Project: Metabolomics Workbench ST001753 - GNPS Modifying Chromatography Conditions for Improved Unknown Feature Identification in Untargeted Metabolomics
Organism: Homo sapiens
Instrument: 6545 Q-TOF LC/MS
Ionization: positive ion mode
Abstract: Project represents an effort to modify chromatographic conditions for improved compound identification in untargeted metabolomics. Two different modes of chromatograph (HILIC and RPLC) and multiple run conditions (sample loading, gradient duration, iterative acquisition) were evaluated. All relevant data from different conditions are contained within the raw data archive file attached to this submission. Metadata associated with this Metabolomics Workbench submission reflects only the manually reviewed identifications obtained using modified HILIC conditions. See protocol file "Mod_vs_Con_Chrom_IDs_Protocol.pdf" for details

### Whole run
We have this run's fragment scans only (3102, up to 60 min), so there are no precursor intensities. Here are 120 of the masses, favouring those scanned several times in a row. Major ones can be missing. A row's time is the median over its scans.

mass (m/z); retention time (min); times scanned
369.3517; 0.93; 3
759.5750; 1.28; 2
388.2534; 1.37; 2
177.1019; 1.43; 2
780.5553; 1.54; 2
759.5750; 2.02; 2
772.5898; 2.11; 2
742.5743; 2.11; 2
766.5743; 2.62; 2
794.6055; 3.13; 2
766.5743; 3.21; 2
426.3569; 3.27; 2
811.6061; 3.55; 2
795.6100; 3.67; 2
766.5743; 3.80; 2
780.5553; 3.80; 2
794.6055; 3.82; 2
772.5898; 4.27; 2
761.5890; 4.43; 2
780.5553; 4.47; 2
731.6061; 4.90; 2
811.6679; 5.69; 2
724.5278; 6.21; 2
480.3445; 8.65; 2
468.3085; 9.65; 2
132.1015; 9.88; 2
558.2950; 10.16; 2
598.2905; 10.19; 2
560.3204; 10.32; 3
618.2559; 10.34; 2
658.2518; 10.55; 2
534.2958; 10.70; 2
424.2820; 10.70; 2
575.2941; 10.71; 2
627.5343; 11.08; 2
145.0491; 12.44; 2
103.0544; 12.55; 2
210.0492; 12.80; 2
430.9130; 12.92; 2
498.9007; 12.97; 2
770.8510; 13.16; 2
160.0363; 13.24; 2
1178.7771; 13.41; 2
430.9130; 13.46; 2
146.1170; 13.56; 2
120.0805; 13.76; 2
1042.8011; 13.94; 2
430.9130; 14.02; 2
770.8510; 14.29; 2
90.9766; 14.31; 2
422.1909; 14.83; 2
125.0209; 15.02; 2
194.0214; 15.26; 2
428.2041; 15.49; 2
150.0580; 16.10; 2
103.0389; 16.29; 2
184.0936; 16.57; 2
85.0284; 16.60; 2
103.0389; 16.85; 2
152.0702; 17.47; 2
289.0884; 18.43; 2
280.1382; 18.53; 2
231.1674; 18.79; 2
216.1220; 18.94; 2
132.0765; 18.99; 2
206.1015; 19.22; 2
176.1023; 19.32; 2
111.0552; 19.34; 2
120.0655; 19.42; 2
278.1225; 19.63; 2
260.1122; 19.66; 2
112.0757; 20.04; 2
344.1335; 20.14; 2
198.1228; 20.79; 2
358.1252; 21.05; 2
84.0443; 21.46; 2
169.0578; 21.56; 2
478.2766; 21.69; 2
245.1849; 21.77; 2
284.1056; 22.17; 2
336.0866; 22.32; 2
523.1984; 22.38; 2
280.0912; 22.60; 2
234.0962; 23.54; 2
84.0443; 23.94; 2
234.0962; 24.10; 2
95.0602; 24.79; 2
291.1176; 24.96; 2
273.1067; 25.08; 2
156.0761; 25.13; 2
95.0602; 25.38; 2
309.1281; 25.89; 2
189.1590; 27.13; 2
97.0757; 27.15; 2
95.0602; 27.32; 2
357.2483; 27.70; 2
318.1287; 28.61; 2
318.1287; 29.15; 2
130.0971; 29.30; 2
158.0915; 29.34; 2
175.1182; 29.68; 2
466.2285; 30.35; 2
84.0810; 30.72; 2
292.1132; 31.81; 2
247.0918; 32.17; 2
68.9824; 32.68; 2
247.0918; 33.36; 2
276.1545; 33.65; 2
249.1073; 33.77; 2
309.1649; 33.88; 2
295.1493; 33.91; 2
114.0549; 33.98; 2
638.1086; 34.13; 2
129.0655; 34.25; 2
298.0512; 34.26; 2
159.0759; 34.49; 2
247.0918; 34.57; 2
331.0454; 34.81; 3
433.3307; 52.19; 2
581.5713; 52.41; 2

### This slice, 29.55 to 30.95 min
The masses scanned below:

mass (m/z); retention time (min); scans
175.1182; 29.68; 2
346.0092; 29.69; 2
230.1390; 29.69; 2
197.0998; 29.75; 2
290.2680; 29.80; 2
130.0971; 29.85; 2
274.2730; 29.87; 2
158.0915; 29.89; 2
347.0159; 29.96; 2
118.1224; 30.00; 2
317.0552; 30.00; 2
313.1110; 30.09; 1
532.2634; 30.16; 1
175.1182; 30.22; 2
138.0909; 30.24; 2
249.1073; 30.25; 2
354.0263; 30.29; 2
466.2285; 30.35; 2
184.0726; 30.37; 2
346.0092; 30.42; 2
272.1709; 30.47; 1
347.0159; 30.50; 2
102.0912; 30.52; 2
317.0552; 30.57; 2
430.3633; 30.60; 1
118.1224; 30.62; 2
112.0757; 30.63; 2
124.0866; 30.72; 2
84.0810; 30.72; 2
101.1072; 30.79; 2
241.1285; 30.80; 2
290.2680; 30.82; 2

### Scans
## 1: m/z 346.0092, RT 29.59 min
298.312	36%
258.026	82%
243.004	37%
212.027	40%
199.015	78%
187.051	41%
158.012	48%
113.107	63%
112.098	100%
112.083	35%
Low-mass fragments fit 113.107 C6H13N2+.

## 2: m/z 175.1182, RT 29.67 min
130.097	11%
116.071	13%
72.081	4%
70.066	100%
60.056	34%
Putatively Arginine (C6H14N4O2, [M+H]+): N=C(N)NCCCC(N)C(=O)O Isomers are not excluded. Belongs to Organic acids and derivatives / Carboxylic acids and derivatives.
Peak formulas, by exact mass: 70.066 C4H8N+ | 72.081 C4H10N+ | 116.071 C5H10NO2+ (piece *CCCC(N)C(=O)O) | 130.097 C5H12N3O+ loss of CH3NO

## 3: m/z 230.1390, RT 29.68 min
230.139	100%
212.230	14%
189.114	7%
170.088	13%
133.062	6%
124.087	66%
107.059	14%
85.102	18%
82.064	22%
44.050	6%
Tentative composition C12H16N5+.
Peak formulas, by exact mass: 44.050 C2H6N+ | 82.064 C5H8N+ | 85.102 C6H13+ | 107.059 C6H7N2+ | 124.087 C6H10N3+ | 189.114 C10H13N4+ loss of C2H3N | 230.139 precursor

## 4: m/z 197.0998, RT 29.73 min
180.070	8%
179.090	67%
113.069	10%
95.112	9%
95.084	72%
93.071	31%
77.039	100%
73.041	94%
Elutes with scan 2, and together they fit one molecule, C6H14N4O2, as [M+H]+ there and [M+Na]+ here. [M+Na]+ of C6H14N4O2; best candidate, uncertain: Arginine, NC(N)=NCCCC(N)C(=O)O. Class: Carboxylic acids and derivatives. This ion alone may not settle the call.
Peak formulas, by exact mass: 113.069 C3H10N2NaO+ loss of C3H4N2O | 179.090 C6H12N4NaO+ loss of H2O

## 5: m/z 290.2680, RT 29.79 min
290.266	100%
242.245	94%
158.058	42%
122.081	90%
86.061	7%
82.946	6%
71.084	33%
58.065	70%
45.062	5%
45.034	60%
Tentative composition C16H36NO3+.
Peak formulas, by exact mass: 45.034 C2H5O+ | 58.065 C3H8N+ | 86.061 C4H8NO+ | 122.081 C4H12NO3+ | 242.245 C15H32NO+ loss of CH4O2 | 290.266 precursor

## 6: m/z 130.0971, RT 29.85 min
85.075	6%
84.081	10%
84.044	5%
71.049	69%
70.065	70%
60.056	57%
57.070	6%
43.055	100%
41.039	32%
C5H12N3O+; most likely C5H11N3O as [M+H]+. No structure assigned.
Chance of each structure: 34% 4-guanidinobutanal, N=C(N)NCCCC=O as [M+H]+ | 11% 1-(diaminomethylidene)pyrrolidin-1-ium-2-ol, NC(N)=[N+]1CCCC1O as [M+H]+ | 55% none of these
Peak formulas, by exact mass: 41.039 C3H5+ loss of C2H7N3O | 43.055 C3H7+ loss of C2H5N3O | 57.070 C4H9+ loss of CH3N3O | 70.065 C4H8N+ loss of CH4N2O | 71.049 C4H7O+ loss of CH5N3 | 84.044 C4H6NO+ loss of CH6N2 | 85.075 C4H9N2+ loss of CH3NO

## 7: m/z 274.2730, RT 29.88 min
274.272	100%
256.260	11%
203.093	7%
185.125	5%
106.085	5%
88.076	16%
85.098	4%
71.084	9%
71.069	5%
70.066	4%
Tentatively Lauryldiethanolamine, CCCCCCCCCCCCN(CCO)CCO or a related isomer (C16H35NO2, [M+H]+).

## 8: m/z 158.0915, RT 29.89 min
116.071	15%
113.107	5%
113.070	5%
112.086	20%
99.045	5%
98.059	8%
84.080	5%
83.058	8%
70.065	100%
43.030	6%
C6H12N3O2+; most likely C6H11N3O2 as [M+H]+. No structure assigned. Class: Carboxylic acids and derivatives.
Peak formulas, by exact mass: 70.065 C4H8N+ loss of C2H4N2O2 | 84.080 C5H10N+ loss of CH2N2O2 | 98.059 C5H8NO+ loss of CH4N2O | 99.045 C5H7O2+ loss of CH5N3 | 112.086 C5H10N3+ loss of CH2O2 | 113.070 C5H9N2O+ loss of CH3NO | 116.071 C5H10NO2+ loss of CH2N2

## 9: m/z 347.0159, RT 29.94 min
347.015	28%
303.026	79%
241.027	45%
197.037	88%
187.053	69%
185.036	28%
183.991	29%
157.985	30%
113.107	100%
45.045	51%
Losses from the precursor: CO2 to 303.026. Low-mass fragments fit 113.107 C6H13N2+.

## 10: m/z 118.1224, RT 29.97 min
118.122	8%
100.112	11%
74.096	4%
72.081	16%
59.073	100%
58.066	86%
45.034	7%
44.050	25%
Likely N,N-Diethylethanolamine, CCN(CC)CCO (C6H15NO, [M+H]+). Class: Organonitrogen compounds.
Chance of each structure for C6H15NO [M+H]+: 80% N,N-Diethylethanolamine, CCN(CC)CCO | 20% none of these
Peak formulas, by exact mass: 44.050 C2H6N+ loss of C4H10O | 45.034 C2H5O+ loss of C4H11N | 58.066 C3H8N+ loss of C3H8O | 72.081 C4H10N+ loss of C2H6O | 74.096 C4H12N+ loss of C2H4O | 100.112 C6H14N+ loss of H2O | 118.122 precursor

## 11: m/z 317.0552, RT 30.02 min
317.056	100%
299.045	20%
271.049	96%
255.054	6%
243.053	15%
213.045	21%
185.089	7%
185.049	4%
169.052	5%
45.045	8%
Losses from the precursor: H2O to 299.045, CH2O2 to 271.049, C2H2O3 to 243.053. Ranked ion formulas (unconfirmed): C10H13N4O6S+, score 0.53. If right, neutral C10H12N4O6S, [M+H]+. If C10H13N4O6S+: fragment formulas: 299.045 C10H11N4O5S+, 271.049 C9H11N4O4S+, 255.054 C9H11N4O3S+, 243.053 C8H11N4O3S+, 213.045 C7H9N4O2S+.

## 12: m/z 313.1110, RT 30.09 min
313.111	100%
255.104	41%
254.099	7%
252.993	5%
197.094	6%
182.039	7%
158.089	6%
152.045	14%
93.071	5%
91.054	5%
Low-mass fragments fit 93.071 C7H9+, 91.054 C7H7+.

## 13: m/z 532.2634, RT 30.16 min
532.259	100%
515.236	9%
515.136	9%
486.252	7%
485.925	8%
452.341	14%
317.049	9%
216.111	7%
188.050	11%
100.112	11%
Losses from the precursor: NH3 to 515.236. Low-mass fragments fit 100.112 C6H14N+.

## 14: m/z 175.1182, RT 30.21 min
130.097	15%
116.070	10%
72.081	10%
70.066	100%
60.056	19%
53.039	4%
[M+H]+ of Arginine (C6H14N4O2); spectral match. N=C(N)NCCCC(N)C(=O)O. (Carboxylic acids and derivatives).
Peak formulas, by exact mass: 70.066 C4H8N+ | 72.081 C4H10N+ | 116.070 C5H10NO2+ (piece *CCCC(N)C(=O)O) | 130.097 C5H12N3O+ loss of CH3NO

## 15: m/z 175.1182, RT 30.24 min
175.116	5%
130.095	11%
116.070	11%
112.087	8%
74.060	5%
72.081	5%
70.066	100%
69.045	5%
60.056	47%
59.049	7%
Level 2: Arginine | C6H14N4O2 | [M+H]+ | NC(CCCNC(=N)N)C(=O)O. Class: Organic acids and derivatives > Carboxylic acids and derivatives.
Peak formulas, by exact mass: 70.066 C4H8N+ | 72.081 C4H10N+ | 112.087 C5H10N3+ loss of CH5NO2 | 116.070 C5H10NO2+ (piece *CCCC(N)C(=O)O)

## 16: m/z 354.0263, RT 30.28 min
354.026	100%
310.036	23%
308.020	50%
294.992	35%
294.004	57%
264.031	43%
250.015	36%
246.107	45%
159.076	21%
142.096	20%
Losses from the precursor: CO2 to 310.036, CH2O2 to 308.020, C2H4O2 to 294.004.

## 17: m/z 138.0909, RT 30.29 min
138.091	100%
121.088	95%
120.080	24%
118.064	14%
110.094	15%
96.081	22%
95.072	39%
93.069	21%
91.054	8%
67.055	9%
C8H12NO+; most likely C8H11NO as [M+H]+. No structure assigned.
Chance of each structure: 25% 2,4,6-Trimethylpyridine 1-oxide, Cc1cc(C)[n+]([O-])c(C)c1 as [M+H]+ | 13% 1-hydroxy-2,4,5-trimethylpyridin-1-ium, Cc1cc(C)[n+](O)cc1C as [M]+ | 9% 1-hydroxy-2,3,6-trimethylpyridin-1-ium, Cc1ccc(C)[n+](O)c1C as [M]+ | 7% 1-hydroxy-2,3,4-trimethylpyridin-1-ium, Cc1cc[n+](O)c(C)c1C as [M]+ | 4% 2,3,5-trimethyl-1-oxidopyridin-1-ium, Cc1cc(C)c(C)[n+]([O-])c1 as [M+H]+ | 42% none of these
Peak formulas, by exact mass: 67.055 C5H7+ loss of C3H5NO | 91.054 C7H7+ loss of CH5NO | 93.069 C7H9+ loss of CH3NO | 96.081 C6H10N+ loss of C2H2O | 120.080 C8H10N+ loss of H2O | 138.091 precursor

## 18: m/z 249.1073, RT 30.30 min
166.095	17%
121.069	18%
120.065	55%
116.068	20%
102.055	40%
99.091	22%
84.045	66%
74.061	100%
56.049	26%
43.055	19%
Likely gamma-glutamylthreonine, CC(O)C(NC(=O)CCC(N)C(=O)O)C(=O)O (C9H16N2O6, [M+H]+). Class: Carboxylic acids and derivatives.
Chance of each structure for C9H16N2O6 [M+H]+: 73% gamma-glutamylthreonine, CC(O)C(NC(=O)CCC(N)C(=O)O)C(=O)O | 27% none of these
Peak formulas, by exact mass: 43.055 C3H7+ | 56.049 C3H6N+ | 74.061 C3H8NO+ | 84.045 C4H6NO+ | 99.091 C5H11N2+ | 102.055 C4H8NO2+ (piece *CCC(N)C(=O)O) | 120.065 C4H10NO3+ (piece *NC(C(=O)O)C(C)O)

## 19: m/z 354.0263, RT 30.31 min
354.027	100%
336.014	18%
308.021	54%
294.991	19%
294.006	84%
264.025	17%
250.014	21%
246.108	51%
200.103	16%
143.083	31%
Losses from the precursor: H2O to 336.014, CH2O2 to 308.021, C2H4O2 to 294.006.

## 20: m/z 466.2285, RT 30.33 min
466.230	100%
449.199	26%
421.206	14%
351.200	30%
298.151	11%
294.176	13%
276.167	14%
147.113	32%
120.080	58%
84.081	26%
C21H32N5O7+; most likely C21H31N5O7 as [M+H]+. No structure assigned.
Chance of each structure for C21H31N5O7 [M+H]+: 22% NCCCCC(NC(=O)C(Cc1ccccc1)NC(=O)CNC(=O)C(N)CC(=O)O)C(=O)O (in silico) | 78% none of these
Peak formulas, by exact mass: 84.081 C5H10N+ | 120.080 C8H10N+ | 147.113 C6H15N2O2+ | 276.167 C10H22N5O4+ | 294.176 C10H24N5O5+ | 298.151 C12H20N5O4+ | 421.206 C20H29N4O6+ loss of CH3NO | 449.199 C21H29N4O7+ loss of NH3 | 466.230 precursor

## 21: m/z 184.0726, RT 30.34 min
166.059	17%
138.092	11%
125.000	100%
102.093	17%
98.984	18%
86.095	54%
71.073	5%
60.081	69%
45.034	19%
The ion is C5H15NO4P+.
Peak formulas, by exact mass: 45.034 C2H5O+ | 60.081 C3H10N+ | 86.095 C5H12N+ loss of H3PO4 | 98.984 H4O4P+ loss of C5H11N | 102.093 C5H12NO+ loss of H3O3P | 125.000 C2H6O4P+ loss of C3H9N

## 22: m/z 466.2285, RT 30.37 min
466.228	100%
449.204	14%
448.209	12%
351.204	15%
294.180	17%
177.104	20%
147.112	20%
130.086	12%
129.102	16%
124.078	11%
C21H32N5O7+; most likely C21H31N5O7 as [M+H]+. No structure assigned.
Chance of each structure for C21H31N5O7 [M+H]+: 22% NCCCCC(NC(=O)C(Cc1ccccc1)NC(=O)CNC(=O)C(N)CC(=O)O)C(=O)O (in silico) | 78% none of these
Peak formulas, by exact mass: 129.102 C6H13N2O+ | 130.086 C6H12NO2+ | 147.112 C6H15N2O2+ | 177.104 C10H13N2O+ | 351.204 C17H27N4O4+ | 449.204 C21H29N4O7+ loss of NH3 | 466.228 precursor

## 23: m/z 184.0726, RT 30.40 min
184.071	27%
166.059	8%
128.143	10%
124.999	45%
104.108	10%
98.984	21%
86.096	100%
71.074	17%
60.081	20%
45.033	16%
The ion is C5H15NO4P+.
Peak formulas, by exact mass: 45.033 C2H5O+ | 60.081 C3H10N+ | 86.096 C5H12N+ loss of H3PO4 | 98.984 H4O4P+ loss of C5H11N | 104.108 C5H14NO+ loss of HPO3 | 124.999 C2H6O4P+ loss of C3H9N

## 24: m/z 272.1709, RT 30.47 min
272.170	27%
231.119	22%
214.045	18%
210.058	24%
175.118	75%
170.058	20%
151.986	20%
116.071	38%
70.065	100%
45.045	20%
C11H22N5O3+; most likely C11H21N5O3 as [M+H]+. No structure assigned. Class: Carboxylic acids and derivatives.
Chance of each structure for C11H21N5O3 [M+H]+: 45% Prolylarginine, N=C(N)NCCCC(NC(=O)C1CCCN1)C(=O)O | 12% NC(N)=NCCCC(N)C(=O)N1CCCC1C(=O)O | 43% none of these
Peak formulas, by exact mass: 70.065 C4H8N+ | 116.071 C5H10NO2+ | 175.118 C6H15N4O2+ loss of C5H7NO | 272.170 precursor

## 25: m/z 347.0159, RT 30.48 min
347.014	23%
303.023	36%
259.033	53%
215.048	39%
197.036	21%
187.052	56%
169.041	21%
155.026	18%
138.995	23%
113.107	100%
Low-mass fragments fit 113.107 C6H13N2+.

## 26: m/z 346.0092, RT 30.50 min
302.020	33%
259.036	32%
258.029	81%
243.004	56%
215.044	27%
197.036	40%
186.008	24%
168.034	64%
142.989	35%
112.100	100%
Losses from the precursor: CO2 to 302.020.

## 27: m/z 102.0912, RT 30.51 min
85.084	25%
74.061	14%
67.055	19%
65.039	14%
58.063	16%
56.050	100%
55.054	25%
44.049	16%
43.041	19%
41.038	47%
The ion is C5H12NO+.
Peak formulas, by exact mass: 41.038 C3H5+ loss of C2H7NO | 44.049 C2H6N+ loss of C3H6O | 55.054 C4H7+ loss of CH5NO | 56.050 C3H6N+ loss of C2H6O | 67.055 C5H7+ loss of H2O + NH3 | 74.061 C3H8NO+ loss of C2H4

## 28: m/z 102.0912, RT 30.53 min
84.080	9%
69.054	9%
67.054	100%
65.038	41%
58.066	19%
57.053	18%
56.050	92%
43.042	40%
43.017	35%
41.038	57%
The ion is C5H12NO+.
Peak formulas, by exact mass: 41.038 C3H5+ loss of C2H7NO | 43.017 C2H3O+ loss of C3H9N | 56.050 C3H6N+ loss of C2H6O | 58.066 C3H8N+ loss of C2H4O | 67.054 C5H7+ loss of H2O + NH3 | 84.080 C5H10N+ loss of H2O

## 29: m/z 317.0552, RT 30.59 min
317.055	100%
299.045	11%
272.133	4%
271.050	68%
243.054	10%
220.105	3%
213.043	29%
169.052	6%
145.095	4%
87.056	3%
Losses from the precursor: H2O to 299.045, CH2O2 to 271.050, C2H2O3 to 243.054. Ranked ion formulas (unconfirmed): C10H13N4O6S+, score 0.49.

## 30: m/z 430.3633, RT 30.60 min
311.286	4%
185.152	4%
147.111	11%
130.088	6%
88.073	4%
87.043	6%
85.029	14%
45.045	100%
Ranked ion formulas (unconfirmed): C23H48N3O4+, score 0.53. If right, neutral C23H47N3O4, [M+H]+. If C23H48N3O4+: assigned ions: 147.111 C6H15N2O2+, 130.088 C6H12NO2+, 87.043 C4H7O2+, 85.029 C4H5O2+.

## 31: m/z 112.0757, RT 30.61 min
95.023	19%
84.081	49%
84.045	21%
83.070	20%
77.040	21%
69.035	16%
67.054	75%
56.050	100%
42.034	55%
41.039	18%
C6H10NO+; most likely C6H9NO as [M+H]+. No structure assigned.
Chance of each structure for C6H9NO [M+H]+: 32% 2,3,4,5-tetrahydropyridine-6-carbaldehyde, O=CC1=NCCCC1 | 8% 1,2,3,4-tetrahydropyridine-5-carbaldehyde, O=CC1=CNCCC1 | 60% none of these
Peak formulas, by exact mass: 41.039 C3H5+ loss of C3H5NO | 42.034 C2H4N+ loss of C4H6O | 56.050 C3H6N+ loss of C3H4O | 67.054 C5H7+ loss of CH3NO | 77.040 C6H5+ loss of H2O + NH3 | 84.045 C4H6NO+ loss of C2H4 | 84.081 C5H10N+ loss of CO

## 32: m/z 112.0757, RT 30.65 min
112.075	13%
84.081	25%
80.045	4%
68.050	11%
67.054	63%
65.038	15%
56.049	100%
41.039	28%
C6H10NO+; most likely C6H9NO as [M+H]+. No structure assigned.
Chance of each structure for C6H9NO [M+H]+: 32% 2,3,4,5-tetrahydropyridine-6-carbaldehyde, O=CC1=NCCCC1 | 8% 1,2,3,4-tetrahydropyridine-5-carbaldehyde, O=CC1=CNCCC1 | 60% none of these
Peak formulas, by exact mass: 41.039 C3H5+ loss of C3H5NO | 56.049 C3H6N+ loss of C3H4O | 65.038 C5H5+ loss of CH5NO | 67.054 C5H7+ loss of CH3NO | 68.050 C4H6N+ loss of C2H4O | 84.081 C5H10N+ loss of CO | 112.075 precursor

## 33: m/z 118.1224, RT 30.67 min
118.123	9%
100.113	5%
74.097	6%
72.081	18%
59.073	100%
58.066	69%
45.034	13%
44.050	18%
Likely N,N-Diethylethanolamine, CCN(CC)CCO (C6H15NO, [M+H]+). Class: Organonitrogen compounds.
Chance of each structure for C6H15NO [M+H]+: 80% N,N-Diethylethanolamine, CCN(CC)CCO | 20% none of these
Peak formulas, by exact mass: 44.050 C2H6N+ loss of C4H10O | 45.034 C2H5O+ loss of C4H11N | 58.066 C3H8N+ loss of C3H8O | 72.081 C4H10N+ loss of C2H6O | 74.097 C4H12N+ loss of C2H4O | 100.113 C6H14N+ loss of H2O | 118.123 precursor

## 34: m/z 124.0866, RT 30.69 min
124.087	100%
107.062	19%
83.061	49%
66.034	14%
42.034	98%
The ion is C6H10N3+.
Peak formulas, by exact mass: 42.034 C2H4N+ loss of C4H6N2 | 66.034 C4H4N+ loss of C2H6N2 | 83.061 C4H7N2+ loss of C2H3N | 124.087 precursor

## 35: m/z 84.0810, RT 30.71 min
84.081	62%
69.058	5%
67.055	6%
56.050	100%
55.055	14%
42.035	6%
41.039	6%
The ion is C5H10N+.
Peak formulas, by exact mass: 41.039 C3H5+ loss of C2H5N | 42.035 C2H4N+ loss of C3H6 | 55.055 C4H7+ loss of CH3N | 56.050 C3H6N+ loss of C2H4 | 67.055 C5H7+ loss of NH3 | 84.081 precursor

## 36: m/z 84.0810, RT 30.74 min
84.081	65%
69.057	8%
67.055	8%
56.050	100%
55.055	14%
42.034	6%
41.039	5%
The ion is C5H10N+.
Peak formulas, by exact mass: 41.039 C3H5+ loss of C2H5N | 42.034 C2H4N+ loss of C3H6 | 55.055 C4H7+ loss of CH3N | 56.050 C3H6N+ loss of C2H4 | 67.055 C5H7+ loss of NH3 | 84.081 precursor

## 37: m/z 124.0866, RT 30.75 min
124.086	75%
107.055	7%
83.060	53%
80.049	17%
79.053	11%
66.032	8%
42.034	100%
The ion is C6H10N3+.
Peak formulas, by exact mass: 42.034 C2H4N+ loss of C4H6N2 | 66.032 C4H4N+ loss of C2H6N2 | 80.049 C5H6N+ loss of CH4N2 | 83.060 C4H7N2+ loss of C2H3N | 124.086 precursor

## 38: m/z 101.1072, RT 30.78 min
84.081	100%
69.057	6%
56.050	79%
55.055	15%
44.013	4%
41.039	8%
C5H13N2+; most likely C5H12N2 as [M+H]+. No structure assigned.
Chance of each structure for C5H12N2 [M+H]+: 16% piperidin-3-amine, NC1CCCNC1 | 12% piperidin-4-amine, NC1CCNCC1 | 11% NCC1CCCN1 | 61% none of these
Peak formulas, by exact mass: 41.039 C3H5+ loss of C2H8N2 | 55.055 C4H7+ loss of CH6N2 | 56.050 C3H6N+ loss of C2H7N | 84.081 C5H10N+ loss of NH3

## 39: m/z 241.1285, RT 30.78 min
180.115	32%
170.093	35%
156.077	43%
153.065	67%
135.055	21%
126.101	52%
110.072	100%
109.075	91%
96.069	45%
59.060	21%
C10H16N4O3, seen as [M+H]+; assigned to Anserine, Cn1cncc1CC(NC(=O)CCN)C(=O)O.
Chance of each structure for C10H16N4O3 [M+H]+: 92% Anserine, Cn1cncc1CC(NC(=O)CCN)C(=O)O | 8% none of these
Peak formulas, by exact mass: 59.060 C2H7N2+ | 109.075 C6H9N2+ | 110.072 C5H8N3+ histidine immonium | 126.101 C6H12N3+ | 135.055 C7H7N2O+ | 153.065 C7H9N2O2+ (piece *C(Cc1cncn1C)C(=O)O) | 156.077 C6H10N3O2+ loss of C4H7NO | 170.093 C7H12N3O2+ (piece *NC(Cc1cncn1C)C(=O)O) | 180.115 C9H14N3O+ loss of CH3NO2

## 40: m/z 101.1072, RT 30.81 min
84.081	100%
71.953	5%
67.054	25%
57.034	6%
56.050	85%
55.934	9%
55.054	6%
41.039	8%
C5H13N2+; most likely C5H12N2 as [M+H]+. No structure assigned.
Chance of each structure for C5H12N2 [M+H]+: 16% piperidin-3-amine, NC1CCCNC1 | 12% piperidin-4-amine, NC1CCNCC1 | 11% NCC1CCCN1 | 61% none of these
Peak formulas, by exact mass: 41.039 C3H5+ loss of C2H8N2 | 55.054 C4H7+ loss of CH6N2 | 56.050 C3H6N+ loss of C2H7N | 84.081 C5H10N+ loss of NH3

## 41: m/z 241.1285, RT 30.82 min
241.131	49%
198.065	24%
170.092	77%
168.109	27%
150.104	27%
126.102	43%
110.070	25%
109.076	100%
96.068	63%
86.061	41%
C10H16N4O3, [M+H]+: Anserine or an isomer (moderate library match). Cn1cncc1CC(N=C(O)CCN)C(=O)O. Compound class: Organic acids and derivatives > Peptidomimetics.
Peak formulas, by exact mass: 109.076 C6H9N2+ | 110.070 C5H8N3+ | 126.102 C6H12N3+ | 150.104 C8H12N3+ loss of C2H5NO3 | 170.092 C7H12N3O2+ loss of C3H5NO | 241.131 precursor

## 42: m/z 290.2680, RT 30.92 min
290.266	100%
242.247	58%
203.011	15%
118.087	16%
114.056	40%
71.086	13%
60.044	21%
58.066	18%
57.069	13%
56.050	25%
Tentative composition C16H36NO3+.
Chance of each structure: 10% 16-hydroxypalmitic acid, O=C(O)CCCCCCCCCCCCCCCO as [M+NH4]+ | 4% hydroxyhexadecanoate, CCCCCCCCCCCCCCC(O)C(=O)O as [M+NH4]+ | 3% N,N-bis(2-hydroxyethyl)dodecan-1-amine oxide, CCCCCCCCCCCC[N+]([O-])(CCO)CCO as [M+H]+ | 83% none of these
Peak formulas, by exact mass: 56.050 C3H6N+ | 57.069 C4H9+ | 58.066 C3H8N+ | 60.044 C2H6NO+ | 71.086 C5H11+ | 118.087 C5H12NO2+ | 242.247 C15H32NO+ loss of CH4O2 | 290.266 precursor

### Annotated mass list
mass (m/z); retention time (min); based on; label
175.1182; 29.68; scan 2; putatively Arginine, C6H14N4O2 [M+H]+
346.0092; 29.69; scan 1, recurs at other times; unknown (perhaps background, or a peak's tail)
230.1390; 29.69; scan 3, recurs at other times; tentatively C12H16N5+ (perhaps background, or a peak's tail)
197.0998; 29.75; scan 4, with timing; probably [M+Na]+ of the molecule that gives 175.1182 (putatively Arginine)
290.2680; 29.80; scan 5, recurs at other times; tentatively C16H36NO3+ (perhaps background, or a peak's tail)
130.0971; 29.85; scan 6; probably C5H11N3O [M+H]+
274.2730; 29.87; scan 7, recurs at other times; tentatively Lauryldiethanolamine or an isomer, C16H35NO2 [M+H]+, usually a lab contaminant (perhaps background, or a peak's tail)
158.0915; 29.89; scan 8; probably C6H11N3O2 [M+H]+
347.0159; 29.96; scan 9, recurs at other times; unknown (perhaps background, or a peak's tail)
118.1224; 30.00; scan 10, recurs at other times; likely N,N-Diethylethanolamine, C6H15NO [M+H]+, usually a lab contaminant (perhaps background, or a peak's tail)
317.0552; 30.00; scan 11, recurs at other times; unknown (perhaps background, or a peak's tail)
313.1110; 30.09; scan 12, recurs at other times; unknown (perhaps background, or a peak's tail)
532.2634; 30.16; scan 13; unknown
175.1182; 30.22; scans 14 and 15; putatively Arginine, C6H14N4O2 [M+H]+
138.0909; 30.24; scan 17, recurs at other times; probably C8H11NO [M+H]+ (perhaps background, or a peak's tail)
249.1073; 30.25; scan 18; likely gamma-glutamylthreonine, C9H16N2O6 [M+H]+
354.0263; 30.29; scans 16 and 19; unknown
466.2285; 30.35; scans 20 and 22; probably C21H31N5O7 [M+H]+
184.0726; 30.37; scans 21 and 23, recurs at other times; C5H15NO4P+ (perhaps background, or a peak's tail)
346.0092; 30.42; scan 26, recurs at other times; unknown (perhaps background, or a peak's tail)
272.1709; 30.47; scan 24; probably C11H21N5O3 [M+H]+
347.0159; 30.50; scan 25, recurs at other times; unknown (perhaps background, or a peak's tail)
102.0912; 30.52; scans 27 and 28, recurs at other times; C5H12NO+ (perhaps background, or a peak's tail)
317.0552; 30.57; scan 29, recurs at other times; unknown (perhaps background, or a peak's tail)
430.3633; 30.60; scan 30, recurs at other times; unknown (perhaps background, or a peak's tail)
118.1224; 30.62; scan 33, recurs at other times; likely N,N-Diethylethanolamine, C6H15NO [M+H]+, usually a lab contaminant (perhaps background, or a peak's tail)
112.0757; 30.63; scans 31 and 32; probably C6H9NO [M+H]+
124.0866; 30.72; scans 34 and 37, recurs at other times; C6H10N3+ (perhaps background, or a peak's tail)
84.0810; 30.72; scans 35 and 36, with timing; probably [M+H-NH3]+ of the molecule that gives 101.1072 (C5H12N2)
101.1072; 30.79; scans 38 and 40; probably C5H12N2 [M+H]+
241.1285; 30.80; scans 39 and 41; Anserine, C10H16N4O3 [M+H]+
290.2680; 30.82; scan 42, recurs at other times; tentatively C16H36NO3+ (perhaps background, or a peak's tail)

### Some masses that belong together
- At 29.68 min, 2 masses probably come from one molecule, putatively Arginine (C6H14N4O2): 175.1182 [M+H]+ and 197.0998 [M+Na]+.
- At 30.79 min, 2 masses probably come from one molecule, C5H12N2: 101.1072 [M+H]+ and 84.0810 [M+H-NH3]+.